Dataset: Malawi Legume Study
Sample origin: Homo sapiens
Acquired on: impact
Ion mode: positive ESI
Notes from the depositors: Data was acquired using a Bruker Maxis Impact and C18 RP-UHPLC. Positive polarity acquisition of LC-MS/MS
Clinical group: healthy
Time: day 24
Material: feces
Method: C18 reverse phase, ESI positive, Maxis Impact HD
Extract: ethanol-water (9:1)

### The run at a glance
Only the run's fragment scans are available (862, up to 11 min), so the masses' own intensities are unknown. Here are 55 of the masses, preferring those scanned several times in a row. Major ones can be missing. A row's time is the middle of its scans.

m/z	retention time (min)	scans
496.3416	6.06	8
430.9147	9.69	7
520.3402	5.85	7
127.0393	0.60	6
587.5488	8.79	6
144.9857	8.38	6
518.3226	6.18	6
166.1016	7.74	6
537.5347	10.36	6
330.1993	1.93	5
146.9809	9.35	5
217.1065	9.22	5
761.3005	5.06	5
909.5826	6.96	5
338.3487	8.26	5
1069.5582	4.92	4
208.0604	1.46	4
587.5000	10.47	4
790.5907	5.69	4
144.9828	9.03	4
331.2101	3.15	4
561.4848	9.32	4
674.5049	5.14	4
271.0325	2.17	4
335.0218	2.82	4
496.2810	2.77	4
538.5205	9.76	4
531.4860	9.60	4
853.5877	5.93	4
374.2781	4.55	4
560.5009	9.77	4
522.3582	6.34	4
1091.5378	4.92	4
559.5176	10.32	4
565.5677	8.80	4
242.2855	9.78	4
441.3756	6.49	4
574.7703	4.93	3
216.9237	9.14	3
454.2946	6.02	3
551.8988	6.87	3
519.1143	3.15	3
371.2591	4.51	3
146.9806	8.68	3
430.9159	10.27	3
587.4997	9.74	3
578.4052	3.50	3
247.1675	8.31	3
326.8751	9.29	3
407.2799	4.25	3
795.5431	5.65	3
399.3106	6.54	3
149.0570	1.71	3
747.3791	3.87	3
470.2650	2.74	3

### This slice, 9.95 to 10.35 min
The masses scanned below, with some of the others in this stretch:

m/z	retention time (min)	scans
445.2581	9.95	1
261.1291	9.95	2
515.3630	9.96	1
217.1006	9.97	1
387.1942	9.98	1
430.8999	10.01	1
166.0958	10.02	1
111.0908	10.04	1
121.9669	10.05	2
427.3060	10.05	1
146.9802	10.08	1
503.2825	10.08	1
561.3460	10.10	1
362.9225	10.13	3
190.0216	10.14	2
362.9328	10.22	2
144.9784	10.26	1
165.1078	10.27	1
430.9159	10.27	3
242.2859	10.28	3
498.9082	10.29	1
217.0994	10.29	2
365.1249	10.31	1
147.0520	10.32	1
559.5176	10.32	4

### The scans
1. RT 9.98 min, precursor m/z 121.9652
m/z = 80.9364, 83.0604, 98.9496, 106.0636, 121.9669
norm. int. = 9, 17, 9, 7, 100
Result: Reads as inorganic or metal-containing ion. This scan alone may not settle the call.

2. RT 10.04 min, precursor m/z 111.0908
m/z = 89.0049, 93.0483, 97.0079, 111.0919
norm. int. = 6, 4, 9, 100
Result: Ion formula probably C6H11N2+.

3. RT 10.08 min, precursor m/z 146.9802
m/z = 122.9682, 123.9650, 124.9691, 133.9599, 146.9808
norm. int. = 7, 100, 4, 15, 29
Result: Reads as inorganic or metal-containing ion.

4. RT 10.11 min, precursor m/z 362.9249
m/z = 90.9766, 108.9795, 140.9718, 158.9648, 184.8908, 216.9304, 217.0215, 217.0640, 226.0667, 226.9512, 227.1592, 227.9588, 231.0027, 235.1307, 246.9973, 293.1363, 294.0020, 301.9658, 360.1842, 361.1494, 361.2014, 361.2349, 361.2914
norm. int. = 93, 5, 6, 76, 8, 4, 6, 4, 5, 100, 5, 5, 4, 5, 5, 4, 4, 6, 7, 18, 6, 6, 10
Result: Reads as salt cluster ion.

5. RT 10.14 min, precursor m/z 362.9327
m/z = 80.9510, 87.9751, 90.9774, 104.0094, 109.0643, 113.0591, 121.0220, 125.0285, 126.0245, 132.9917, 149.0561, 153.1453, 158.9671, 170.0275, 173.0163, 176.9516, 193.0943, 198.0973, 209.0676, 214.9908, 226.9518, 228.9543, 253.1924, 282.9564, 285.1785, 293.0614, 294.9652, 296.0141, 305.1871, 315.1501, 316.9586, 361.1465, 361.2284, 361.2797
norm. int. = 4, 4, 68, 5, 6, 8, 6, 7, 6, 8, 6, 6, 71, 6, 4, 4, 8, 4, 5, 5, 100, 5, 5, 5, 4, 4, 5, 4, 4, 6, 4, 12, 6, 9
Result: Reads as inorganic or metal-containing ion.

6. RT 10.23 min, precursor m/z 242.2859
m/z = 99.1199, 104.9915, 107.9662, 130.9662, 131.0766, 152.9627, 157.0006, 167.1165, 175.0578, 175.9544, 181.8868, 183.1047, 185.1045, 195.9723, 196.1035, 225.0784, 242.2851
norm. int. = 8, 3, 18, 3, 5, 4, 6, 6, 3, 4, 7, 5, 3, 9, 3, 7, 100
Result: Ion formula probably C16H36N+. This scan alone may not settle the call.

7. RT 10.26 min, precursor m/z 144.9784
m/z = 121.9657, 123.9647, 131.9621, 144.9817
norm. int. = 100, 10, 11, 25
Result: Reads as inorganic or metal-containing ion.

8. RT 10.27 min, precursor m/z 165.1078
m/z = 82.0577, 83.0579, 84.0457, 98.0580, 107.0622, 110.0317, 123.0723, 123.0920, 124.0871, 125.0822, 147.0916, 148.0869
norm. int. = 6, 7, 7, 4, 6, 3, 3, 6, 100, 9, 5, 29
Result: No confident formula. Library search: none.

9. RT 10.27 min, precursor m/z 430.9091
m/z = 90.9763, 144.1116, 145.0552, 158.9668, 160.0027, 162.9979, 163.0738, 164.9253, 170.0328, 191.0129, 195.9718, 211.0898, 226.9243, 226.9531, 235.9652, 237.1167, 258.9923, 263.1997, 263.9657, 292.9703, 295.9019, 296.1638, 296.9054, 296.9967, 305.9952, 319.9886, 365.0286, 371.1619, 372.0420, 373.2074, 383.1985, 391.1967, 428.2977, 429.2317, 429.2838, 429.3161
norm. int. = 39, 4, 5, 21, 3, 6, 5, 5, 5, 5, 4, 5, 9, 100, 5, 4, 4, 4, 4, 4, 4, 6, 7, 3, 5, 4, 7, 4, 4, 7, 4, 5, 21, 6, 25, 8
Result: Reads as inorganic or metal-containing ion. This scan alone may not settle the call.

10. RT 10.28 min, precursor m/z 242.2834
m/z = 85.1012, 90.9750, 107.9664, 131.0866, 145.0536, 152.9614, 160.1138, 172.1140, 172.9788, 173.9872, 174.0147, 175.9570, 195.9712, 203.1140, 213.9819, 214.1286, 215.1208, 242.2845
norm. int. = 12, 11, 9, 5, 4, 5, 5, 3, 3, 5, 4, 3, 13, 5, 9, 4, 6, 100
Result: Ion formula probably C16H36N+. This scan alone may not settle the call.

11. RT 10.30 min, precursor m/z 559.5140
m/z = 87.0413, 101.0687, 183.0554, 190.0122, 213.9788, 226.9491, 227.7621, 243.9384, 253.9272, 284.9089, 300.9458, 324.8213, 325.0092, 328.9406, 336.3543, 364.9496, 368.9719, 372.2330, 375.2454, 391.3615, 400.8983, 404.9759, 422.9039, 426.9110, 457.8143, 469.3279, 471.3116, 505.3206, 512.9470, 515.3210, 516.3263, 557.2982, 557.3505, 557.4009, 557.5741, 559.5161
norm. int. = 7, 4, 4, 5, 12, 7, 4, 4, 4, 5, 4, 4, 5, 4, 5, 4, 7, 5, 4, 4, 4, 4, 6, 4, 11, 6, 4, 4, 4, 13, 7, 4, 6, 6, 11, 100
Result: Ion formula probably C34H68N2NaO2+. Another ion of the same compound would help confirm this.

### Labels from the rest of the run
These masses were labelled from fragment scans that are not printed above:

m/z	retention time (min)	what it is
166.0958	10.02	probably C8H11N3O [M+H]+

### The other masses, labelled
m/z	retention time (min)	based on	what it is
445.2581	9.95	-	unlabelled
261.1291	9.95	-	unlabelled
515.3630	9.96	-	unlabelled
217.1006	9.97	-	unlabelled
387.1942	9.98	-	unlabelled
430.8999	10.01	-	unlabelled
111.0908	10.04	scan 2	tentatively C6H11N2+
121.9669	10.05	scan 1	probably an inorganic or metal-containing ion
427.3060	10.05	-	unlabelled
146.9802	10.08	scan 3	probably an inorganic or metal-containing ion
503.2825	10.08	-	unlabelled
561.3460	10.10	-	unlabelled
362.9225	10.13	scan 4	probably a salt cluster ion
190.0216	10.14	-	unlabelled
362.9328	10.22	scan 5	probably an inorganic or metal-containing ion
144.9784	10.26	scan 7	probably an inorganic or metal-containing ion
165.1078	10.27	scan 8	unlabelled
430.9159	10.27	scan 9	probably an inorganic or metal-containing ion
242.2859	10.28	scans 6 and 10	tentatively C16H36N+
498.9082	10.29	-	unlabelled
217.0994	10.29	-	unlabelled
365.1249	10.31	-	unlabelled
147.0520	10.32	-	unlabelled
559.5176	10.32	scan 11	tentatively C34H68N2NaO2+